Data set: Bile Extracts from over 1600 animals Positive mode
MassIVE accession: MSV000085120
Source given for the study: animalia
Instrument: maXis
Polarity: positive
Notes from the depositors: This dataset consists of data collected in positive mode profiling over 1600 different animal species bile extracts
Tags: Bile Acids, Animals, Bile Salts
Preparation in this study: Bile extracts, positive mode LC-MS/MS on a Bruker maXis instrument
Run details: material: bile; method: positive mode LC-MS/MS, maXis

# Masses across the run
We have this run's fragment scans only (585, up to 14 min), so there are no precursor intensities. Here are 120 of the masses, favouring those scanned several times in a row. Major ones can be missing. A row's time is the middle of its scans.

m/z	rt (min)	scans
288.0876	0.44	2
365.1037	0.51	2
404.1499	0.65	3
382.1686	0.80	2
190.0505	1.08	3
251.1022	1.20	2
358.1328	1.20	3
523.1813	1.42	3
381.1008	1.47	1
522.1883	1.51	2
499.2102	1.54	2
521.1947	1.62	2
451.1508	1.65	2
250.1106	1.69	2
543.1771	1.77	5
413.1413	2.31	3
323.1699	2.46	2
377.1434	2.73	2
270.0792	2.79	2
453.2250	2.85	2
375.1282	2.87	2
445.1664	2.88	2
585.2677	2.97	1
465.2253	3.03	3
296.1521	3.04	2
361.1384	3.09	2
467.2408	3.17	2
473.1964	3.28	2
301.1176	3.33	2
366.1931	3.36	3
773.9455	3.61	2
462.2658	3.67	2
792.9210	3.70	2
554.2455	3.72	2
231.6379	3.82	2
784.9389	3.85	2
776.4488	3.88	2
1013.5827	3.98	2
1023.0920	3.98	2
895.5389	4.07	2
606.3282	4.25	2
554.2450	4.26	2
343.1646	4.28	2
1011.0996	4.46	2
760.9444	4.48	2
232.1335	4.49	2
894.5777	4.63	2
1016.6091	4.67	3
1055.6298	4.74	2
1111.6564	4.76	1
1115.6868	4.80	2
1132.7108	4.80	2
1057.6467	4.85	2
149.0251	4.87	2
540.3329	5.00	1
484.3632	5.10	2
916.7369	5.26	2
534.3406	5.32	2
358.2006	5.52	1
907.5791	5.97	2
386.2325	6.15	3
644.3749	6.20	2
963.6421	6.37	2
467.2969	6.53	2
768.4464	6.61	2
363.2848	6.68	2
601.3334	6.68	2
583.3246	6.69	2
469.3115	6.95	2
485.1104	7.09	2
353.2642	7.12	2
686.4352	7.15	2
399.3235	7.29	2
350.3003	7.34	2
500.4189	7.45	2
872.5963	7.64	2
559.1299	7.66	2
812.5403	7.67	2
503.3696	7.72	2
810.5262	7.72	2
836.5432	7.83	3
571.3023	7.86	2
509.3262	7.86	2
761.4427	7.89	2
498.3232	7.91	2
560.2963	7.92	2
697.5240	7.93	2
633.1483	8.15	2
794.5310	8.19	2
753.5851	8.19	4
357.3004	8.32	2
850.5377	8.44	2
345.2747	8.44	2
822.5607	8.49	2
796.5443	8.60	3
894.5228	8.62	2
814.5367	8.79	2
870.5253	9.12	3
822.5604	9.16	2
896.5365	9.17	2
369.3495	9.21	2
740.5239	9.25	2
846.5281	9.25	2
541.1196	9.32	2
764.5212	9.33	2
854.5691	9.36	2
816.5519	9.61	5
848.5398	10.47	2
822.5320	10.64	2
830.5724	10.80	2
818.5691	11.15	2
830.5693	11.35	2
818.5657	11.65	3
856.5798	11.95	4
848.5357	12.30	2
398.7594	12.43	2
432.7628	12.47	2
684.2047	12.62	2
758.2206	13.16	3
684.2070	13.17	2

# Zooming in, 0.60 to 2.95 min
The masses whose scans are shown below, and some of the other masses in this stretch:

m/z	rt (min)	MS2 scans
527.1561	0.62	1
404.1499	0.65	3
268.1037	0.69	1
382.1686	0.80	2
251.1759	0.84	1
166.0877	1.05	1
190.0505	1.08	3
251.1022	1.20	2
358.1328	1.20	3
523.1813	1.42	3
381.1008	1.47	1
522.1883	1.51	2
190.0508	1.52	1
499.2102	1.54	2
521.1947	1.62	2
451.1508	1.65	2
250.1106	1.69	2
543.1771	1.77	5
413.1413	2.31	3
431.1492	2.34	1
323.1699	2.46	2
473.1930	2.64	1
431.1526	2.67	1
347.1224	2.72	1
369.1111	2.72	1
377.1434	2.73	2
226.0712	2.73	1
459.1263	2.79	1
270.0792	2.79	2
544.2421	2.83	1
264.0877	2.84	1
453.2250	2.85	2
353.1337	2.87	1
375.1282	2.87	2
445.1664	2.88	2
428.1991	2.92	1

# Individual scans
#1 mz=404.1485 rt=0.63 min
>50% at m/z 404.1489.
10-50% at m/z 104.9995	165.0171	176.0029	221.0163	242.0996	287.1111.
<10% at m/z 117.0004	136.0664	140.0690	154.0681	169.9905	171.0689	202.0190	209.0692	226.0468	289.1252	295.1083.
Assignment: No confident match or formula.

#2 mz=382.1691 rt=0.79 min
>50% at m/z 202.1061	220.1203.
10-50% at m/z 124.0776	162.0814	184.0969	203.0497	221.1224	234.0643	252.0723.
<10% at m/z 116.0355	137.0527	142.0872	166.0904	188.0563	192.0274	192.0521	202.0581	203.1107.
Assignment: Tentative composition C15H28NO10+. This ion alone may not settle the call.
Peak assignments: 252.0723: C8H14NO8+; 202.1061: C9H16NO4+; 188.0563: C7H10NO5+; 184.0969: C9H14NO3+

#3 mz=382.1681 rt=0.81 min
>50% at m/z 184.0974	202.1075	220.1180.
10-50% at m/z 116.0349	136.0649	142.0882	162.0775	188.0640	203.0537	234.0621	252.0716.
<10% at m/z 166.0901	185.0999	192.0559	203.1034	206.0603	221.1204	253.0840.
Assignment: Tentatively CC(C)(COC1OC(CO)C(O)C(O)C1O)C(O)C(=O)NCCC(=O)O or a related isomer (C15H27NO10, [M+H]+). Likely class: Fatty Acyls.
Possible structures for C15H27NO10 [M+H]+ (probability): CC(C)(COC1OC(CO)C(O)C(O)C1O)C(O)C(=O)NCCC(=O)O (0.22); none of these (0.78)
Peak assignments: 252.0716: C8H14NO8+; 234.0621: C8H12NO7+; 220.1180: C9H18NO5+; 206.0603: C14H8NO+; 203.0537: C8H11O6+; 202.1075: C9H16NO4+; 184.0974: C9H14NO3+; 116.0349: C4H6NO3+

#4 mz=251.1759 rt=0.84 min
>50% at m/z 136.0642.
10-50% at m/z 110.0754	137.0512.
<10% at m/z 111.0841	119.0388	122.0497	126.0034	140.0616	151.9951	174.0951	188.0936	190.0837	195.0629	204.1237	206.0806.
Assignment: Candidate ion formulas, none certain: C12H28O3P+ 0.12.

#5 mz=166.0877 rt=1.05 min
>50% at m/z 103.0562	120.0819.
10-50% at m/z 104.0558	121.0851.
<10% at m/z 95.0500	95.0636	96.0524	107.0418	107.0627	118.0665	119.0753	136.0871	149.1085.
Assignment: Losses from the precursor: CH2O2 to 120.0819. Fragments with one fitting formula: 95.0500 C6H7O+.

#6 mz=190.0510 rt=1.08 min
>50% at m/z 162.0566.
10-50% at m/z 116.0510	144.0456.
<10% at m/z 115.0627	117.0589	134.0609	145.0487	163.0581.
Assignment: Losses from the precursor: CO to 162.0566, CH2O2 to 144.0456, C2H2O3 to 116.0510.

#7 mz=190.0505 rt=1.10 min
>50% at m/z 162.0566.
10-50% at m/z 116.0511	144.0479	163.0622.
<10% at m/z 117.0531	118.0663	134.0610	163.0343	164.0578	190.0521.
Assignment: Losses from the precursor: CO to 162.0566, C2H2O3 to 116.0511.

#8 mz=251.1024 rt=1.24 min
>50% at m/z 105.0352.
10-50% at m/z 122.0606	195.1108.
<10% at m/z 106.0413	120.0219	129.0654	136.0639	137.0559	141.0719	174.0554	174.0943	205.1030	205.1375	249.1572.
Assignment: Losses from the precursor: C5H7NO3 to 122.0606. Fragments with one fitting formula: 129.0654 C5H9N2O2+, 122.0606 C7H8NO+.

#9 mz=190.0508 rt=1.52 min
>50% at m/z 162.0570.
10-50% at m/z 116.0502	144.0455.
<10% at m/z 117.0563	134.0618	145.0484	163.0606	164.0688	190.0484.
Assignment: Tentative composition C10H8NO3+. This scan alone may not settle the call.

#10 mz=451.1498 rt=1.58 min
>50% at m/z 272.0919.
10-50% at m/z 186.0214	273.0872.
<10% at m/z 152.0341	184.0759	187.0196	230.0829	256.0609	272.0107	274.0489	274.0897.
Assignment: Candidate ion formulas, none certain: C19H28N2NaO7S+ 0.11.

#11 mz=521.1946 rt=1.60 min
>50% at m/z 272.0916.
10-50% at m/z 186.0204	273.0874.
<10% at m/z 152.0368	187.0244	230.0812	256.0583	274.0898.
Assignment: Candidate ion formulas, none certain: C21H33N2O13+ 0.10.

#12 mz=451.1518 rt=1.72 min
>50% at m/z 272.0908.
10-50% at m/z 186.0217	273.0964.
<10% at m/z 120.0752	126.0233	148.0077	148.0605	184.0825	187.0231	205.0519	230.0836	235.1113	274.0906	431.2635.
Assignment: Candidate ion formulas, none certain: C21H27N2O7S+ 0.22.

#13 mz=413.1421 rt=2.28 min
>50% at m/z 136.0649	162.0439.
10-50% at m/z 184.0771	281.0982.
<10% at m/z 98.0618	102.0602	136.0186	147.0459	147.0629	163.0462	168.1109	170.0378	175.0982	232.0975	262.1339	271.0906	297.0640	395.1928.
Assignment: Ion formula C15H21N6O8+; adduct and structure open. This scan alone may not settle the call.

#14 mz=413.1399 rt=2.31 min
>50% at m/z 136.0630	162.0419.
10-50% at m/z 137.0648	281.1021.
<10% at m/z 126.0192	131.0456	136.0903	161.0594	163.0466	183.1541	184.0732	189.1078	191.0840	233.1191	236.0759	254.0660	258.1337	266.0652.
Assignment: [M+H]+ of C15H20N6O8, probably N6-Threonylcarbamoyladenosine, CC(O)C(NC(=O)Nc1ncnc2c1ncn2C1OC(CO)C(O)C1O)C(=O)O. Likely class: Purine nucleosides.
Possible structures for C15H20N6O8 [M+H]+ (probability): N6-Threonylcarbamoyladenosine, CC(O)C(NC(=O)Nc1ncnc2c1ncn2C1OC(CO)C(O)C1O)C(=O)O (0.72); none of these (0.28)
Peak assignments: 162.0419: C8H6N2O2+•; 161.0594: C10H9O2+; 136.0630: C7H8N2O+•

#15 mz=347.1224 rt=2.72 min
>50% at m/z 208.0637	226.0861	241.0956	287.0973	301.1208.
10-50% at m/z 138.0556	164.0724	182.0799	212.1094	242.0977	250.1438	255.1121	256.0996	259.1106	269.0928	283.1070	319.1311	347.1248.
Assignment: Ion C17H19N2O6+, likely [M+H]+ of C17H18N2O6; structure open.
Peak assignments: 347.1248: C17H19N2O6+ (precursor); 283.1070: C16H15N2O3+ (loss of CH2O2 + H2O); 269.0928: C15H13N2O3+ (loss of C2H6O3); 255.1121: C15H15N2O2+ (loss of C2H4O4); 241.0956: C14H13N2O2+; 226.0861: C14H12NO2+; 208.0637: C13H8N2O+•; 182.0799: C9H12NO3+; 138.0556: C7H8NO2+

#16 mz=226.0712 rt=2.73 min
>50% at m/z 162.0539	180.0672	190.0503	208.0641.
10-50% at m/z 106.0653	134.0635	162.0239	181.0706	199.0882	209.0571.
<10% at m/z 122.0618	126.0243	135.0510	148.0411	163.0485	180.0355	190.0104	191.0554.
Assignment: Ion formula C10H12NO5+; adduct and structure open. This scan alone may not settle the call.

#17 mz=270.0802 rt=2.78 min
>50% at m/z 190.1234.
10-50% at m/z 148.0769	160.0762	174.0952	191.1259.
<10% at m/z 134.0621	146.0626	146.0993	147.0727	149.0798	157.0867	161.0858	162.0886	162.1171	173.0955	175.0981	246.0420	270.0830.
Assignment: Tentative composition C12H16NO4S+.
Possible structures for C12H15NO4S [M+H]+ (probability): CC1=CC(C)(C)Nc2ccc(OS(=O)(=O)O)cc21 (in silico) (0.13); none of these (0.87)
Peak assignments: 190.1234: C12H16NO+ (loss of SO3); 160.0762: C10H10NO+; 146.0626: C6H12NOS+; 134.0621: C5H12NOS+

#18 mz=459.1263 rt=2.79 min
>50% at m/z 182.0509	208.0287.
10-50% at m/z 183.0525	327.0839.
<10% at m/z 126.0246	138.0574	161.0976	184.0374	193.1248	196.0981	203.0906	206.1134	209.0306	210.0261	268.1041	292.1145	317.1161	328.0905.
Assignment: [M+H]+ of C16H22N6O8S, probably CSc1nc(NC(=O)NC(C(=O)O)C(C)O)c2ncn(C3OC(CO)C(O)C3O)c2n1. Likely class: Purine nucleosides.
Possible structures for C16H22N6O8S [M+H]+ (probability): CSc1nc(NC(=O)NC(C(=O)O)C(C)O)c2ncn(C3OC(CO)C(O)C3O)c2n1 (0.71); none of these (0.29)
Peak assignments: 210.0261: C6H4N5O4+; 208.0287: C7H6N5OS+

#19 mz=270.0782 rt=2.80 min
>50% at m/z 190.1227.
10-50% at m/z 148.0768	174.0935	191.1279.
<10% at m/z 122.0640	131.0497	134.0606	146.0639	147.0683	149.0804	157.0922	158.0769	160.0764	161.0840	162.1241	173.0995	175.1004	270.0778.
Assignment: Tentative composition C12H16NO4S+.
Possible structures for C12H15NO4S [M+H]+ (probability): CC1=CC(C)(C)Nc2ccc(OS(=O)(=O)O)cc21 (in silico) (0.13); none of these (0.87)
Peak assignments: 270.0778: C12H16NO4S+ (precursor); 190.1227: C12H16NO+ (loss of SO3); 160.0764: C10H10NO+; 134.0606: C8H8NO+

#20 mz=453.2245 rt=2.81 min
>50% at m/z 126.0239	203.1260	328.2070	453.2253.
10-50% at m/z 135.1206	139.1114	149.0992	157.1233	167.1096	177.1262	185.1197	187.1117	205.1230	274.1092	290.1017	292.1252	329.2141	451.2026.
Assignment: Ion C19H37N2O8S+, likely [M+H]+ of C19H36N2O8S; structure open. This scan alone may not settle the call.
Possible structures for C19H36N2O8S [M+H]+ (probability): C[N+](C)(C)CC(CC(=O)[O-])OC(=O)CCCCCCCCC(=O)NCCS(=O)(=O)O (in silico) (0.15); none of these (0.85)
Peak assignments: 453.2253: C19H37N2O8S+ (precursor); 329.2141: C18H33O3S+; 274.1092: C12H20NO4S+; 205.1230: C13H17O2+; 187.1117: C13H15O+; 185.1197: C13H15N+•; 177.1262: C12H17O+; 149.0992: C7H17OS+; 139.1114: C9H15O+; 126.0239: C5H6N2S+•

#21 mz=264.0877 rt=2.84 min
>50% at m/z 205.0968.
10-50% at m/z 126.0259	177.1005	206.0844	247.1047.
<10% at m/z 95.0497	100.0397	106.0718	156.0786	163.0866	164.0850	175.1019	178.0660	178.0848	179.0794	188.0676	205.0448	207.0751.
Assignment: Fragments with one fitting formula: 100.0397 C4H6NO2+, 95.0497 C6H7O+.

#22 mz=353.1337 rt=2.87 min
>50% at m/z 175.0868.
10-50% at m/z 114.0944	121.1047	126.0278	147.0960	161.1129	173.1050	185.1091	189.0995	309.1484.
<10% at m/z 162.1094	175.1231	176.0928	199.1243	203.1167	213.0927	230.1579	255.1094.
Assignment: Ion C16H21N2O7+, likely [M+H]+ of C16H20N2O7; structure open.
Possible structures for C16H20N2O7 [M+H]+ (probability): Cc1cc2nc(C(=O)O)c(=O)n(CC(O)C(O)C(O)CO)c2cc1C (0.44); none of these (0.56)
Peak assignments: 203.1167: C12H15N2O+; 175.1231: C11H15N2+; 175.0868: C10H11N2O+

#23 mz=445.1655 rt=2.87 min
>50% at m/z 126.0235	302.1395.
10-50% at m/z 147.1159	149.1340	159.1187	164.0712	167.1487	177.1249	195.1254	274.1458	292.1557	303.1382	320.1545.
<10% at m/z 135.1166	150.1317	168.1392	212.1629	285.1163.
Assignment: Ion C16H33N2O8S2+, likely [M+H]+ of C16H32N2O8S2; structure open. Likely class: Fatty Acyls. This scan alone may not settle the call.
Possible structures for C16H32N2O8S2 [M+H]+ (probability): O=C(CCCCCCCCCCC(=O)NCCS(=O)(=O)O)NCCS(=O)(=O)O (in silico) (0.16); none of these (0.84)
Peak assignments: 303.1382: C13H23N2O4S+; 302.1395: C14H24NO4S+; 292.1557: C13H26NO4S+; 285.1163: C14H21O4S+; 274.1458: C13H24NO3S+; 212.1629: C12H22NO2+; 195.1254: C11H17NO2+•; 164.0712: C9H10NO2+; 147.1159: C11H15+; 135.1166: C10H15+; 126.0235: C5H6N2S+•

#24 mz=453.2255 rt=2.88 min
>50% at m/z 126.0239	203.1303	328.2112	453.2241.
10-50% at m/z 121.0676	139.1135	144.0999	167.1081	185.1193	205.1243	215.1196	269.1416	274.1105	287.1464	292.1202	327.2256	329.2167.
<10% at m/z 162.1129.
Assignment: Ion C19H37N2O8S+, likely [M+H]+ of C19H36N2O8S; structure open.
Possible structures for C19H36N2O8S [M+H]+ (probability): C[N+](C)(C)CC(CC(=O)[O-])OC(=O)CCCCCCCCC(=O)NCCS(=O)(=O)O (in silico) (0.21); none of these (0.79)
Peak assignments: 453.2241: C19H37N2O8S+ (precursor); 328.2112: C17H30NO5+; 327.2256: C17H31N2O4+; 292.1202: C12H22NO5S+; 274.1105: C12H20NO4S+; 269.1416: C11H25O5S+; 215.1196: C10H19N2OS+; 205.1243: C10H21O2S+; 203.1303: C13H17NO+•; 185.1193: C13H15N+•; 162.1129: C7H16NO3+; 126.0239: C5H6N2S+•; 121.0676: C5H13OS+

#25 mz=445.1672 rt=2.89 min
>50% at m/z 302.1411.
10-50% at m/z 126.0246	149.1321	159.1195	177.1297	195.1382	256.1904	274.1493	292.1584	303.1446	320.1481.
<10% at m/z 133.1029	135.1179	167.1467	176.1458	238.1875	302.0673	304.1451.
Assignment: Ion C16H33N2O8S2+, likely [M+H]+ of C16H32N2O8S2; structure open. Likely class: Fatty Acyls.
Possible structures for C16H32N2O8S2 [M+H]+ (probability): O=C(CCCCCCCCCCC(=O)NCCS(=O)(=O)O)NCCS(=O)(=O)O (in silico) (0.20); none of these (0.80)
Peak assignments: 302.1411: C14H24NO4S+; 292.1584: C13H26NO4S+; 256.1904: C14H26NO3+; 195.1382: C12H19O2+; 177.1297: C9H21OS+; 176.1458: C9H22NS+; 159.1195: C9H19S+; 149.1321: C11H17+; 126.0246: C5H6N2S+•

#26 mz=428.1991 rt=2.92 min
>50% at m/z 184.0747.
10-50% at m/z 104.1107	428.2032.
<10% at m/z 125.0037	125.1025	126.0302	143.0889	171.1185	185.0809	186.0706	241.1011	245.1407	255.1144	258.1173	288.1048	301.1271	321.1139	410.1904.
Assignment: Candidate ion formulas, none certain: C23H30N3O3S+ 0.43.

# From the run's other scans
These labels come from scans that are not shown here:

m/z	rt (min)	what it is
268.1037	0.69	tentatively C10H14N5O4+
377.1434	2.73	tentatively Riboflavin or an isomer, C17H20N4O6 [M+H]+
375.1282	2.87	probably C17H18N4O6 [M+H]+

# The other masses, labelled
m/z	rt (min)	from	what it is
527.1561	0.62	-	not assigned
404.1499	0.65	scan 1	not assigned
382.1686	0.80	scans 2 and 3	tentatively CC(C)(COC1OC(CO)C(O)C(O)C1O)C(O)C(=O)NCCC(=O)O or an isomer, C15H27NO10 [M+H]+
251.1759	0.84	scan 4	not assigned
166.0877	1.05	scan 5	not assigned
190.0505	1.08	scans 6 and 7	not assigned
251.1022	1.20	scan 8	not assigned
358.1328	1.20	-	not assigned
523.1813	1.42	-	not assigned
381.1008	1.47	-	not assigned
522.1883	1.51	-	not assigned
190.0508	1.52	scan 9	tentatively C10H8NO3+
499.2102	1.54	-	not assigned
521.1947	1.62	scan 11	not assigned
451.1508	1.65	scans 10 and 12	not assigned
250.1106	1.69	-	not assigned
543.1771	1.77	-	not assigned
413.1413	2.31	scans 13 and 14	likely N6-Threonylcarbamoyladenosine, C15H20N6O8 [M+H]+
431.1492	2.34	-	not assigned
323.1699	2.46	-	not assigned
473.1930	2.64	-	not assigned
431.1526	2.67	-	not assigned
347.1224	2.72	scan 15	probably C17H18N2O6 [M+H]+
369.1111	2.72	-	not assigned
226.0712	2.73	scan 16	probably C10H12NO5+
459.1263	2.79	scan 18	likely CSc1nc(NC(=O)NC(C(=O)O)C(C)O)c2ncn(C3OC(CO)C(O)C3O)c2n1, C16H22N6O8S [M+H]+
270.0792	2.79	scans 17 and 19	tentatively C12H16NO4S+
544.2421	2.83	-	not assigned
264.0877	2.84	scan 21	not assigned
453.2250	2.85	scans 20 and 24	probably C19H36N2O8S [M+H]+
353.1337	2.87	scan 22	probably C16H20N2O7 [M+H]+
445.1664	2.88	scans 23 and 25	probably C16H32N2O8S2 [M+H]+
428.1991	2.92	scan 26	not assigned